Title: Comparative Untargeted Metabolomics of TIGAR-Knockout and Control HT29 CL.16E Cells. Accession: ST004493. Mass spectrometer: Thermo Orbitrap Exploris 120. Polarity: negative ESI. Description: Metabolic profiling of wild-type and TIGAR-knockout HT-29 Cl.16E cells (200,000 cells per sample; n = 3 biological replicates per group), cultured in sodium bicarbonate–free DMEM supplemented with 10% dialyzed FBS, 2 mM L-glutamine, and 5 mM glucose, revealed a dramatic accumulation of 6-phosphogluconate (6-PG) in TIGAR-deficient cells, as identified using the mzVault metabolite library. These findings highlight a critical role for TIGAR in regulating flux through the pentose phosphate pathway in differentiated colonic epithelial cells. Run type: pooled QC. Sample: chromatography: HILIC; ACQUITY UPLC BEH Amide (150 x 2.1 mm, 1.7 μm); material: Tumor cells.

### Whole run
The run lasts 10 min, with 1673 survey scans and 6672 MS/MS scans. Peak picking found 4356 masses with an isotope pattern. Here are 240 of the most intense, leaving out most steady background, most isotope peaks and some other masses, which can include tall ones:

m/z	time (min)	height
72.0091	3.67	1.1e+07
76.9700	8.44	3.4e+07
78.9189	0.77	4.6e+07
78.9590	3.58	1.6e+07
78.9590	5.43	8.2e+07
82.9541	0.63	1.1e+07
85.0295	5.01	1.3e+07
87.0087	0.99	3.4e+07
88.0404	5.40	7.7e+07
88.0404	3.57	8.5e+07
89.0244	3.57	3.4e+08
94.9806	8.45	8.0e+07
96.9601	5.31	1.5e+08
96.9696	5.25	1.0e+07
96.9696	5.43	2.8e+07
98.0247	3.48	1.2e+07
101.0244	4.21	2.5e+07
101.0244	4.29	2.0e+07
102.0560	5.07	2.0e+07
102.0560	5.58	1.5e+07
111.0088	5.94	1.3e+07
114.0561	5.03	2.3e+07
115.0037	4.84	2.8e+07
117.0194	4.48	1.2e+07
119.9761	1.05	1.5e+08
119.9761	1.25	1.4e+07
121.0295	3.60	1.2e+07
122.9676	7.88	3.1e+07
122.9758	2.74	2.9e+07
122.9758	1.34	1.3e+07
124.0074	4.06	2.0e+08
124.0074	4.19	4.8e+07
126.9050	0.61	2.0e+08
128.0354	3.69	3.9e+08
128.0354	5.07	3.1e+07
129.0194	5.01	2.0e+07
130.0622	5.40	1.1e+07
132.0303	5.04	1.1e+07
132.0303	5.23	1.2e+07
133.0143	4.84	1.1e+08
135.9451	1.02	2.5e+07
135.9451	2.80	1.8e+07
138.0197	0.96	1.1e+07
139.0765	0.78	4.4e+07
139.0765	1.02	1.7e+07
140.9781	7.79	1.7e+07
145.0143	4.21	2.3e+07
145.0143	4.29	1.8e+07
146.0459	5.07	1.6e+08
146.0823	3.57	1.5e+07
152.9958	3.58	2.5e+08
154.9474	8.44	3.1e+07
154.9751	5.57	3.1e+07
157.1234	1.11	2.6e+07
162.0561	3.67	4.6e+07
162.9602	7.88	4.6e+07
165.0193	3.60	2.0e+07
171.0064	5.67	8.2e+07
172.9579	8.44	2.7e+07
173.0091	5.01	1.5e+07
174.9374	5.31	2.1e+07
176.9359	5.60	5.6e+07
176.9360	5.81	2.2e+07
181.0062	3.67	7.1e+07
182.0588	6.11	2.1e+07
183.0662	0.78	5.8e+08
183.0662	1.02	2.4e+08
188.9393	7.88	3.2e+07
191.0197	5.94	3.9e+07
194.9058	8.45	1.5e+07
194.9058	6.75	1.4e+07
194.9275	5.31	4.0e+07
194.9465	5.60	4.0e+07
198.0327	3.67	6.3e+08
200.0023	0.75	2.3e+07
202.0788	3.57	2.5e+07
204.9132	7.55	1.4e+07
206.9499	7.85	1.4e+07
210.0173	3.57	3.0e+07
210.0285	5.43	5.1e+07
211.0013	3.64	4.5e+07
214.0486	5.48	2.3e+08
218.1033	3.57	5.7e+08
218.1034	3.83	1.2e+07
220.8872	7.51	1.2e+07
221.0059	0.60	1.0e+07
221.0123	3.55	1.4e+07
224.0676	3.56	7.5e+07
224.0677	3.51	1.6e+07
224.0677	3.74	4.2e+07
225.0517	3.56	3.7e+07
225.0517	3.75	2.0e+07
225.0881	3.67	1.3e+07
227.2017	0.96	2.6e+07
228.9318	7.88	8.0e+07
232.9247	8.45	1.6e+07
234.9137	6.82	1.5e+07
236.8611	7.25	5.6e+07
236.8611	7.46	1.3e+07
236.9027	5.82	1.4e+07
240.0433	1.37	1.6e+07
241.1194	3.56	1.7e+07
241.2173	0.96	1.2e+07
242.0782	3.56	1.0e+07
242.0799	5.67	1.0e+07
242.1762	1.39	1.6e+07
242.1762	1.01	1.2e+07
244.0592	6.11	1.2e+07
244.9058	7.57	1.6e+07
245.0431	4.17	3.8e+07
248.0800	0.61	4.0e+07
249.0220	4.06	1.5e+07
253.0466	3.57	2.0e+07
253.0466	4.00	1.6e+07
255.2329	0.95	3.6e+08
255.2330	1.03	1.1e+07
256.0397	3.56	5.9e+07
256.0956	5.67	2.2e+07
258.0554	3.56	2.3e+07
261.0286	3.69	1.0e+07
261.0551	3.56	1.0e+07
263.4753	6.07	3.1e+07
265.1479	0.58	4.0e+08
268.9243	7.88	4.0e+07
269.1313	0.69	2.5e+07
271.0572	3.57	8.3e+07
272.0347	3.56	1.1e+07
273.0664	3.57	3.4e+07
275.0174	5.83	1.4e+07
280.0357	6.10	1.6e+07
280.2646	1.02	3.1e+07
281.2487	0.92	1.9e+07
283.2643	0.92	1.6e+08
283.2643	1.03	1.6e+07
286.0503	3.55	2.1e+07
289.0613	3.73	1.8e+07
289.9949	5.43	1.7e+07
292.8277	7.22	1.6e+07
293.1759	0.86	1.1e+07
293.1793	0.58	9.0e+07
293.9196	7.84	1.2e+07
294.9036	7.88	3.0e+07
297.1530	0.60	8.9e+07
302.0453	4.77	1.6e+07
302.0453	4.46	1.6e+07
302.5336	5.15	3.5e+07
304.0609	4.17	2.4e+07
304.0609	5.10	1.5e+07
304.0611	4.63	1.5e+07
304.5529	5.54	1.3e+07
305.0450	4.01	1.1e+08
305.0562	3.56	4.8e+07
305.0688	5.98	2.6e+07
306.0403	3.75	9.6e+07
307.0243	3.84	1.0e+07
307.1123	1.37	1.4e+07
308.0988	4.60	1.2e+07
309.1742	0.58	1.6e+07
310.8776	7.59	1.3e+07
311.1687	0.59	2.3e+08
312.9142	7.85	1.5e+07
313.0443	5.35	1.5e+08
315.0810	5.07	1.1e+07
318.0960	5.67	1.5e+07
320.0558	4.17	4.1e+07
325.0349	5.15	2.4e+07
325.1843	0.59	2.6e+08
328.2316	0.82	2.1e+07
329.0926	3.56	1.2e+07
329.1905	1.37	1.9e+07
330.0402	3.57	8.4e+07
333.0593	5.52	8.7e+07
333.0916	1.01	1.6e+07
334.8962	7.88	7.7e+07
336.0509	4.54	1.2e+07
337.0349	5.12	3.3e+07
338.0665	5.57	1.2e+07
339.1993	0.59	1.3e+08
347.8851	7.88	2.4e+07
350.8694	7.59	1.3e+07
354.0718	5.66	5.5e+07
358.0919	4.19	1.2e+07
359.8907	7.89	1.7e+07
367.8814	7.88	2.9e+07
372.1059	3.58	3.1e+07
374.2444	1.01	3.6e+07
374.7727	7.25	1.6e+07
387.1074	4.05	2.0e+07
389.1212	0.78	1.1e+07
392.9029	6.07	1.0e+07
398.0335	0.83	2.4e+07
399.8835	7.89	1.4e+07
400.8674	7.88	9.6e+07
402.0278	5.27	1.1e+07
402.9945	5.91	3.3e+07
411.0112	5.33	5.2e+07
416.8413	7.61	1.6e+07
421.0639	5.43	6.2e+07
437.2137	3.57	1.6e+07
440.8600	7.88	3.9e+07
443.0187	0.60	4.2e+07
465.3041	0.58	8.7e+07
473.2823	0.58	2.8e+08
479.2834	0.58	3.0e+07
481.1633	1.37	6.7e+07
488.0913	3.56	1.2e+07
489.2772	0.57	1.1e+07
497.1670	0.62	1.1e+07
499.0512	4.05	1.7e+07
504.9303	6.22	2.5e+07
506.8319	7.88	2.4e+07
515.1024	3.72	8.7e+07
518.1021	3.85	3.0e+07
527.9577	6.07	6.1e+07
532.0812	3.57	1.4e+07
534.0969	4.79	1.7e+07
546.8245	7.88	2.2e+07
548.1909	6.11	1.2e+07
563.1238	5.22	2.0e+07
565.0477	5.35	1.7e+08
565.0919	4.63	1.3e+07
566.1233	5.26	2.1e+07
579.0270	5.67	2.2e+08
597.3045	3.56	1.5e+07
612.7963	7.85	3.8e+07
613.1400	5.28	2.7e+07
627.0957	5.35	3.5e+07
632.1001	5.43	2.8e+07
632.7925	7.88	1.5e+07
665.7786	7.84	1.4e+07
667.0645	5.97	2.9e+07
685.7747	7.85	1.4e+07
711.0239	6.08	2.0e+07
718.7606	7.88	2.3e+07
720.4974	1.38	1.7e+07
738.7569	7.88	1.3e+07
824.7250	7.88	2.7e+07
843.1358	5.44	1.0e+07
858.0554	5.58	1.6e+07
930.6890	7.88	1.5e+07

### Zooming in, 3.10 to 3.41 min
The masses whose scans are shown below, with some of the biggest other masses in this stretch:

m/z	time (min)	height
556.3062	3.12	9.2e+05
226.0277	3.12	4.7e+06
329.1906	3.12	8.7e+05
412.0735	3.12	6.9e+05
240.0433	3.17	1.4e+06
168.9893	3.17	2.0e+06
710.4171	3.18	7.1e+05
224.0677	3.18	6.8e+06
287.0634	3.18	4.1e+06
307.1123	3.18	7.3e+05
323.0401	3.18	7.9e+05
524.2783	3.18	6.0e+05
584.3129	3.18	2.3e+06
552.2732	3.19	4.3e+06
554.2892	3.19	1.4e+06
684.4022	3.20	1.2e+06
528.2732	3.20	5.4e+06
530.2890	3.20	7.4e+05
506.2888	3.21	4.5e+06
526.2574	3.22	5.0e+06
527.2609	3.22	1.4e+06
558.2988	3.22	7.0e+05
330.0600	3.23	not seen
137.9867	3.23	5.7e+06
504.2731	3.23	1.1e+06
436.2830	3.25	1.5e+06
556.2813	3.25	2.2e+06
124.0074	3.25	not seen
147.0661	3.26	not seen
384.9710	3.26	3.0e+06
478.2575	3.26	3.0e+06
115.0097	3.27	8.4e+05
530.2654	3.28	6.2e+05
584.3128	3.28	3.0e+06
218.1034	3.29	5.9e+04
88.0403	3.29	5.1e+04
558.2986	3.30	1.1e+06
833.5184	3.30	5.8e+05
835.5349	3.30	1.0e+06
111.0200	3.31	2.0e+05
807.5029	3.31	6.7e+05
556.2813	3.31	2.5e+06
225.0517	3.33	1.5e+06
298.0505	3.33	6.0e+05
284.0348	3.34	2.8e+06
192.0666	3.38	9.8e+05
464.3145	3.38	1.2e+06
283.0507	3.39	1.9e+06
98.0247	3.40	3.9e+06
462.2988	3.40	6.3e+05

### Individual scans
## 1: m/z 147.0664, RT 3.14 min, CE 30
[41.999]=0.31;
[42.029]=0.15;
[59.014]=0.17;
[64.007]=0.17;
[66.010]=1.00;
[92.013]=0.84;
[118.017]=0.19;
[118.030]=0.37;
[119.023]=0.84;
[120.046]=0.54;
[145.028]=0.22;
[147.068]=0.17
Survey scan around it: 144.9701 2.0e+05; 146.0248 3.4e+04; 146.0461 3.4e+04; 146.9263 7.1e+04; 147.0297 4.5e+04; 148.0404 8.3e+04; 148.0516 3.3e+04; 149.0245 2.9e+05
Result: The ion is C6H11O4-.

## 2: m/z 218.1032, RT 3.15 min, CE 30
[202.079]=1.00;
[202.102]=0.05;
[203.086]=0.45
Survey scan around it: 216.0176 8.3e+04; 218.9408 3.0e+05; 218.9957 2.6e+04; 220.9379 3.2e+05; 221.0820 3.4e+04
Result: The ion is C9H16NO5-. Some main peaks are unassigned, so the spectrum may be mixed.

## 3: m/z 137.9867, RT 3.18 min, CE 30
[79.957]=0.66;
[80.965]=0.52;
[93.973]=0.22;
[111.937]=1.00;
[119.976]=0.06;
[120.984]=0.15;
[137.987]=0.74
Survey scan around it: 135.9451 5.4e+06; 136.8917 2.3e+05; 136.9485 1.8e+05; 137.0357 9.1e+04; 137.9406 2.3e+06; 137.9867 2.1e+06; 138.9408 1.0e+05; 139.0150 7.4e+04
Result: Ion C2H4NO4S-, likely [M-H]- of C2H5NO4S; structure open. The spectrum may be mixed.
Structure candidates for C2H5NO4S [M-H]-, most likely first: 0.51 2-nitrosoethanesulfonic acid, O=NCCS(=O)(=O)O | 0.49 not listed
Peak assignments: 137.987 precursor | 119.976 C2H2NO3S- | 80.965 HO3S-

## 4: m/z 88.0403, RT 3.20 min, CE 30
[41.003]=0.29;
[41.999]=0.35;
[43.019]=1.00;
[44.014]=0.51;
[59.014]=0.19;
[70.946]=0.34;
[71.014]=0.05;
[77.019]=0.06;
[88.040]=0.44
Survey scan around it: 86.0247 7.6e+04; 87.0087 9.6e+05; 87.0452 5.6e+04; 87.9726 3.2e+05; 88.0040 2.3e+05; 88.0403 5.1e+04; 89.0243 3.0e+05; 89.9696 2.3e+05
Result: The ion is C3H6NO2-.
Peak assignments: 88.040 precursor | 71.014 C3H3O2- | 59.014 C2H3O2- | 44.014 CH2NO- | 43.019 C2H3O- | 41.999 CNO- | 41.003 C2HO-

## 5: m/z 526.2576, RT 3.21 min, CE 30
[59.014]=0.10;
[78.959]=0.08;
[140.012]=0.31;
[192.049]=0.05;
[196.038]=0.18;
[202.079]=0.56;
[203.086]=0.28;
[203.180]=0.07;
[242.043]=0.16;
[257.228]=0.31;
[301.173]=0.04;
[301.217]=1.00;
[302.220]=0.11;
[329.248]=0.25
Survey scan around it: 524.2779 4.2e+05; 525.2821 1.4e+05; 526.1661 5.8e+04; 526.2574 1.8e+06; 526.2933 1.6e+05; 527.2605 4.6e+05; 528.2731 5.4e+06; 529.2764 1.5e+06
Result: Ion C26H41NO8P-, likely [M-H]- of C26H42NO8P; structure open. Likely class: Glycerophospholipids.
Structure candidates for C26H42NO8P [M-H]-, most likely first: 0.09 CCC=CCC=CCC=CCC=CCC=CCCCC(=O)OC(COC=O)COP(=O)(O)OCCN (in silico) | 0.07 CCC=CCC=CCC=CCC=CCC=CCCCC(=O)OCC(COP(=O)(O)OCCN)OC=O (in silico) | 0.84 not listed
Peak assignments: 329.248 C22H33O2- | 301.217 C20H29O2- | 257.228 C19H29- | 242.043 C6H13NO7P- | 203.180 C15H23- | 196.038 C5H11NO5P- | 140.012 C2H7NO4P- | 78.959 O3P- | 59.014 C2H3O2-

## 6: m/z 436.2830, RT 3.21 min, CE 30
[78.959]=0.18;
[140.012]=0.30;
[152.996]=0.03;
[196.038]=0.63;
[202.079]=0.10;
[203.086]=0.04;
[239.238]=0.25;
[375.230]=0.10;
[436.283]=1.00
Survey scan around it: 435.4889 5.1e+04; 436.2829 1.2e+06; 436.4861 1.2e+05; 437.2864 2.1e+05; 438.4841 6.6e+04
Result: The ion is C21H43NO6P-.
Peak assignments: 436.283 precursor | 375.230 C19H36O5P- | 239.238 C16H31O- | 196.038 C5H11NO5P- | 152.996 C3H6O5P- | 140.012 C2H7NO4P- | 78.959 O3P-

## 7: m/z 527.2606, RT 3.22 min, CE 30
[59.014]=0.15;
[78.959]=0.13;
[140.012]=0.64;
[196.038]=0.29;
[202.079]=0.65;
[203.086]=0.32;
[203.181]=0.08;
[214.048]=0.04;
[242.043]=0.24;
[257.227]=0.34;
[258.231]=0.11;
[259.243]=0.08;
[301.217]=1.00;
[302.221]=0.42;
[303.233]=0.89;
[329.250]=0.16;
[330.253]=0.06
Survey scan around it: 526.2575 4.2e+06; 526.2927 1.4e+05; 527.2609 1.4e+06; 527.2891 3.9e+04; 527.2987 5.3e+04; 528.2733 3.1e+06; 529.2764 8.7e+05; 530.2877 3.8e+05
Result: Ion C26H41NO8P-, likely [M-H]- of C26H42NO8P; structure open. Likely class: Glycerophospholipids. The selected precursor is its M+1 isotope peak.

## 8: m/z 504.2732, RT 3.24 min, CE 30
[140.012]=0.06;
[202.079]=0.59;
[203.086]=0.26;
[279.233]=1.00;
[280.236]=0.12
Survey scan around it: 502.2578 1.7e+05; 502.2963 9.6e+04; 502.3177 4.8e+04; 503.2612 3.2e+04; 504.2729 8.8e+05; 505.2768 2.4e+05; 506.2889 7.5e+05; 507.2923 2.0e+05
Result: Ion C24H43NO8P-, likely [M-H]- of C24H44NO8P; structure open. A better scan would help confirm this.
Peak assignments: 279.233 C18H31O2- | 140.012 C2H7NO4P-

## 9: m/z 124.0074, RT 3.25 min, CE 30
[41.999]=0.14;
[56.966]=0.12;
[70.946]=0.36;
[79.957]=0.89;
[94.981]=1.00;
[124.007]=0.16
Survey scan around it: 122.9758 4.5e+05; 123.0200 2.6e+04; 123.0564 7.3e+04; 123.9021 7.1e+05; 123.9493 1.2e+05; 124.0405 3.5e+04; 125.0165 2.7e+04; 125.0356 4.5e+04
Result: Ion C2H6NO3S-, likely [M-H]- of C2H7NO3S; structure open.
Structure candidates for C2H7NO3S [M-H]-, most likely first: 0.30 Taurine, NCCS(=O)(=O)O | 0.70 not listed
Peak assignments: 124.007 precursor | 94.981 CH3O3S- | 41.999 CNO-

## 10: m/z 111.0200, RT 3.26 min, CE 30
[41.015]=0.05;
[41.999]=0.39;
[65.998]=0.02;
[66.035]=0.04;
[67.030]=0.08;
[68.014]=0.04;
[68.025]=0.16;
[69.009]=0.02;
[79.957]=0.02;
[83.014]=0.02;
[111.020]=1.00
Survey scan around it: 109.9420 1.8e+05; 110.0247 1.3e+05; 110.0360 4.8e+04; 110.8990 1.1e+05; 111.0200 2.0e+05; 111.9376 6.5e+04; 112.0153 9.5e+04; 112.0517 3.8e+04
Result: The ion is C4H3N2O2-.
Peak assignments: 111.020 precursor | 69.009 C2HN2O- | 68.014 C3H2NO- | 67.030 C3H3N2- | 65.998 C3NO- | 41.999 CNO-

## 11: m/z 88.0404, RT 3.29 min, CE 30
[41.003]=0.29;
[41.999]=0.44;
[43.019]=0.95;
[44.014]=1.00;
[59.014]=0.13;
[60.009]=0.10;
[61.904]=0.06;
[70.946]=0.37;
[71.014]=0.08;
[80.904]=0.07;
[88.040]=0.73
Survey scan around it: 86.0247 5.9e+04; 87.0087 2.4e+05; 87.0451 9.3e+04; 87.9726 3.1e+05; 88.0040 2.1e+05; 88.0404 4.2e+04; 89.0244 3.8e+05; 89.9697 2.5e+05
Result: The ion is C3H6NO2-.
Peak assignments: 88.040 precursor | 71.014 C3H3O2- | 60.009 CH2NO2- | 59.014 C2H3O2- | 44.014 CH2NO- | 43.019 C2H3O- | 41.999 CNO- | 41.003 C2HO-

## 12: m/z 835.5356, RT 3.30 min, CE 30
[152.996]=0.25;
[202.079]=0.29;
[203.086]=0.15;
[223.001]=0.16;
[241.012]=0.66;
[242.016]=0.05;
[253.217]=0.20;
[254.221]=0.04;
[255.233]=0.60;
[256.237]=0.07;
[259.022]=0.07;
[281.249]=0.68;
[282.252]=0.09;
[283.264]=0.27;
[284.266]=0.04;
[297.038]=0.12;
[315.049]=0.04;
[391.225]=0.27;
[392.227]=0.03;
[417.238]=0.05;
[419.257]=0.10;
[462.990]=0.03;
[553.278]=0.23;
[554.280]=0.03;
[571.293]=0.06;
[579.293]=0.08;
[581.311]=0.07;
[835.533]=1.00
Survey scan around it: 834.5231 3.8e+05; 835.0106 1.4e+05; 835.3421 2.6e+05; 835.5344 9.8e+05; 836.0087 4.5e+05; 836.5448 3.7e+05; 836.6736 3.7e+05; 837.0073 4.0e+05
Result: Level 3: PI 34:1 | C43H81O13P | [M-H]-.
Peak assignments: 835.533 precursor | 579.293 C27H48O11P- | 553.278 C25H46O11P- | 419.257 C21H40O6P- | 391.225 C19H36O6P- | 315.049 C9H16O10P- | 297.038 C9H14O9P- | 283.264 C18H35O2- | 281.249 C18H33O2- | 259.022 C6H12O9P- | 255.233 C16H31O2- | 253.217 C16H29O2- | 241.012 C6H10O8P- | 223.001 C6H8O7P- | 152.996 C3H6O5P-

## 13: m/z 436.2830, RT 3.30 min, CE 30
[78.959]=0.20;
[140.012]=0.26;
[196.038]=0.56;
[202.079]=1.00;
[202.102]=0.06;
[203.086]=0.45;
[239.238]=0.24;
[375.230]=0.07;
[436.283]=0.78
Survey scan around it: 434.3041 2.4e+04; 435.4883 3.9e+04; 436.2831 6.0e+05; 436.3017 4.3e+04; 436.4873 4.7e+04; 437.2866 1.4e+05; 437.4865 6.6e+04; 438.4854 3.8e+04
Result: The ion is C21H43NO6P-.
Peak assignments: 436.283 precursor | 375.230 C19H36O5P- | 239.238 C16H31O- | 196.038 C5H11NO5P- | 140.012 C2H7NO4P- | 78.959 O3P-

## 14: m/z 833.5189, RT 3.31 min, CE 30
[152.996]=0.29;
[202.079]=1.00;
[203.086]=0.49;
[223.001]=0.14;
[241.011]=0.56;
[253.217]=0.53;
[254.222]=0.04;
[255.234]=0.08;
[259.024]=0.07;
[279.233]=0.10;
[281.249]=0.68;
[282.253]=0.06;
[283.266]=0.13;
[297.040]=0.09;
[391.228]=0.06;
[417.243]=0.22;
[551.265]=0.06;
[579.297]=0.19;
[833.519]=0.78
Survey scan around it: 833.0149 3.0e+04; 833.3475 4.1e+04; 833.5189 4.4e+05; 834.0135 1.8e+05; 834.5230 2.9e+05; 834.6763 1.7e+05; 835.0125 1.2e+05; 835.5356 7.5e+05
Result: PI 16:1_18:1, C43H79O13P, [M-H]-; phosphatidylinositol by its class-specific fragments.
Peak assignments: 833.519 precursor | 417.243 C28H33O3- | 391.228 C26H31O3- | 297.040 C16H9O6- | 281.249 C18H33O2- | 279.233 C18H31O2- | 259.024 C13H7O6- | 253.217 C16H29O2- | 241.011 C6H10O8P- | 223.001 C6H8O7P- | 152.996 C3H6O5P-

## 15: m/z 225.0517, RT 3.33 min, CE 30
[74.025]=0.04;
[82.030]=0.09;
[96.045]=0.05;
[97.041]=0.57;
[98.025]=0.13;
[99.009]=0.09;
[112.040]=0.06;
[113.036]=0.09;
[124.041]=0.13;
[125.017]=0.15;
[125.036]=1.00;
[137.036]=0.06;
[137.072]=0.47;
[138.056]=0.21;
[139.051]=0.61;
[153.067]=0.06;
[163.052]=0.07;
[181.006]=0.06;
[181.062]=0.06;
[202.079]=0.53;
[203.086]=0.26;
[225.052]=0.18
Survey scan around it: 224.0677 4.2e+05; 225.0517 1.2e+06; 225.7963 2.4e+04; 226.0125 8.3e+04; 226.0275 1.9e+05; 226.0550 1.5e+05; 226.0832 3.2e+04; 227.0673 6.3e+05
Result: Best ion formula, uncertain: C9H9N2O5-.
Peak assignments: 225.052 precursor | 181.062 C8H9N2O3- | 163.052 C8H7N2O2- | 153.067 C7H9N2O2- | 139.051 C6H7N2O2- | 138.056 C7H8NO2- | 137.072 C7H9N2O- | 137.036 C6H5N2O2- | 125.036 C5H5N2O2- | 124.041 C6H6NO2- | 113.036 C4H5N2O2- | 112.040 C5H6NO2- | 99.009 C4H3O3- | 98.025 C4H4NO2- | 97.041 C4H5N2O- | 96.045 C5H6NO- | 82.030 C4H4NO- | 74.025 C2H4NO2-

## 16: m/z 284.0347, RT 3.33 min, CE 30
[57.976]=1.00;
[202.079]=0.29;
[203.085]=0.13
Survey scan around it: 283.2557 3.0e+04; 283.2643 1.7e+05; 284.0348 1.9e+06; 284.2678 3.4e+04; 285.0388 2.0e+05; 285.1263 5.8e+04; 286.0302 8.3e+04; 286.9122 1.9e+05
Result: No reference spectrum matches. Candidate ion formulas, none certain: C10H10N3O5S- 0.80. The first would be C10H11N3O5S as [M-H]-.

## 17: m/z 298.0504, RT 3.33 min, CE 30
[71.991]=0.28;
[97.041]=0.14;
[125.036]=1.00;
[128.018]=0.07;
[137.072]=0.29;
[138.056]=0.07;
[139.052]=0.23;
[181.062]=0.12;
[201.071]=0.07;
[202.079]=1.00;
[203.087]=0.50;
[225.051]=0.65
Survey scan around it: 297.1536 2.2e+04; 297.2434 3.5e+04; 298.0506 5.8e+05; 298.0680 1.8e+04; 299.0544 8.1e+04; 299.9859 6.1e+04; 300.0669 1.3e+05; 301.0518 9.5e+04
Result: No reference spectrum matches. No formula scored well. Small ions: 138.056 C7H8NO2-, 137.072 C7H9N2O-, 125.036 C5H5N2O2-, 97.041 C4H5N2O-.

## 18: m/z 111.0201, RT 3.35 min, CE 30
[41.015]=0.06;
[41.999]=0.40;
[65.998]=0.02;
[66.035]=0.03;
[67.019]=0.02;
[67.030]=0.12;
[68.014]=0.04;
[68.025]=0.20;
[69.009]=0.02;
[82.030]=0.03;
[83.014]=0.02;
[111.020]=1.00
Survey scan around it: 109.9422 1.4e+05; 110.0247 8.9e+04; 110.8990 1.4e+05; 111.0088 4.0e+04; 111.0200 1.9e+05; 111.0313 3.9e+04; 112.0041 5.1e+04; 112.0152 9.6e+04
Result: Ion C4H3N2O2-, likely [M-H]- of C4H4N2O2; structure open.
Structure candidates for C4H4N2O2 [M-H]-, most likely first: 0.10 Uracil, O=c1cc[nH]c(=O)[nH]1 | 0.10 4-hydroxy-1H-pyrimidin-6-one, O=c1cc(O)nc[nH]1 | 0.80 not listed
Peak assignments: 111.020 precursor | 69.009 C2HN2O- | 68.014 C3H2NO- | 67.030 C3H3N2- | 65.998 C3NO- | 41.999 CNO-

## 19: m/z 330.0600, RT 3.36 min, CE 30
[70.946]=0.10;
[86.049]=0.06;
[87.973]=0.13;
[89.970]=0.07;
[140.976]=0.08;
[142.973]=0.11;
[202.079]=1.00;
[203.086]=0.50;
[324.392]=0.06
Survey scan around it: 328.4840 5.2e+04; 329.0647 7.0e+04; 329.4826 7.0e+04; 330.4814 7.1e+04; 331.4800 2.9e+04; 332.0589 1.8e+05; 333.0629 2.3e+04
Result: Likely inorganic or metal-containing ion. A better scan would help confirm this.

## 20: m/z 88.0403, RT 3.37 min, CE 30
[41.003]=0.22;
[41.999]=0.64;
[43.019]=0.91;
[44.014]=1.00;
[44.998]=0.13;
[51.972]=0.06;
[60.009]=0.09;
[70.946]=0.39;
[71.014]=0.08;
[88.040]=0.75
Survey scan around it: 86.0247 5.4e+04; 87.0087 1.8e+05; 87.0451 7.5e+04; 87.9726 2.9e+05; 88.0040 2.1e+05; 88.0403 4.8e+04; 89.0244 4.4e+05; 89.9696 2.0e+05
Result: The ion is C3H6NO2-.
Peak assignments: 88.040 precursor | 71.014 C3H3O2- | 60.009 CH2NO2- | 44.998 CHO2- | 44.014 CH2NO- | 43.019 C2H3O- | 41.999 CNO- | 41.003 C2HO-

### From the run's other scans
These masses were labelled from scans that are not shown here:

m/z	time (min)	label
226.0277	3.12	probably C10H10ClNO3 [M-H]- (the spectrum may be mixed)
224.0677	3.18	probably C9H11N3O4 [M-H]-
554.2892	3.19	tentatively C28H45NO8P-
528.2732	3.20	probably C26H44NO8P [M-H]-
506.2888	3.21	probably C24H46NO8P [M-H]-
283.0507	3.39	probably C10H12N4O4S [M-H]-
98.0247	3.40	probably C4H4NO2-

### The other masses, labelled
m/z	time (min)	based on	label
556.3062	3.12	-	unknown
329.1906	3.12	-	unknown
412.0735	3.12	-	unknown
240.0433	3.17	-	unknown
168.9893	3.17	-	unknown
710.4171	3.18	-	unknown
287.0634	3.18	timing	probably [M+NO3]- of the molecule that gives 224.0677 (C9H11N3O4)
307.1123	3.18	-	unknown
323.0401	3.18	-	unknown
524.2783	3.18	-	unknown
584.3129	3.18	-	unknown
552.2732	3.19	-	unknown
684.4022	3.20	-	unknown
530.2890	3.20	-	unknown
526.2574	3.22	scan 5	probably C26H42NO8P [M-H]-
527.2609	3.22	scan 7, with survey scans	probably an isotope peak of 526.2574
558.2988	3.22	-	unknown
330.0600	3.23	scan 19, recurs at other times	probably an inorganic or metal-containing ion (not in the survey scan, so doubtful) (perhaps background, or a peak's tail)
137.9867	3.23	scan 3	probably C2H5NO4S [M-H]- (the spectrum may be mixed)
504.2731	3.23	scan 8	probably C24H44NO8P [M-H]-
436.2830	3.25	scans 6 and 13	C21H43NO6P-
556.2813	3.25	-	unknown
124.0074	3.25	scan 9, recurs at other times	probably C2H7NO3S [M-H]- (not in the survey scan, so doubtful) (perhaps background, or a peak's tail)
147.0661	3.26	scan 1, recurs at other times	probably C6H11O4- (not in the survey scan, so doubtful) (perhaps background, or a peak's tail)
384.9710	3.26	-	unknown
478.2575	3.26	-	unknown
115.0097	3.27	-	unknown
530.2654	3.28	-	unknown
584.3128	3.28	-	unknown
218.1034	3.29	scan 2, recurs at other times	probably C9H16NO5- (the spectrum may be mixed) (perhaps background, or a peak's tail)
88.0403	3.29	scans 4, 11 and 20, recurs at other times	C3H6NO2- (perhaps background, or a peak's tail)
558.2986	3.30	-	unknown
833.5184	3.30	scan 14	PI 16:1_18:1, C43H79O13P [M-H]-
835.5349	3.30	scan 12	PI 34:1, C43H81O13P [M-H]-
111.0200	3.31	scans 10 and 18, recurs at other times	probably C4H4N2O2 [M-H]- (perhaps background, or a peak's tail)
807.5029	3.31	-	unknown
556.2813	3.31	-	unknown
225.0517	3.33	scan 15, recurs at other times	tentatively C9H9N2O5- (perhaps background, or a peak's tail)
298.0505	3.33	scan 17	unknown
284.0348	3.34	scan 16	unknown
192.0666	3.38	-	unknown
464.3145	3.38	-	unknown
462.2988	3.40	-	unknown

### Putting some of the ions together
- At 3.18 min, 2 masses probably come from one molecule, C9H11N3O4: 224.0677 [M-H]- and 287.0634 [M+NO3]-.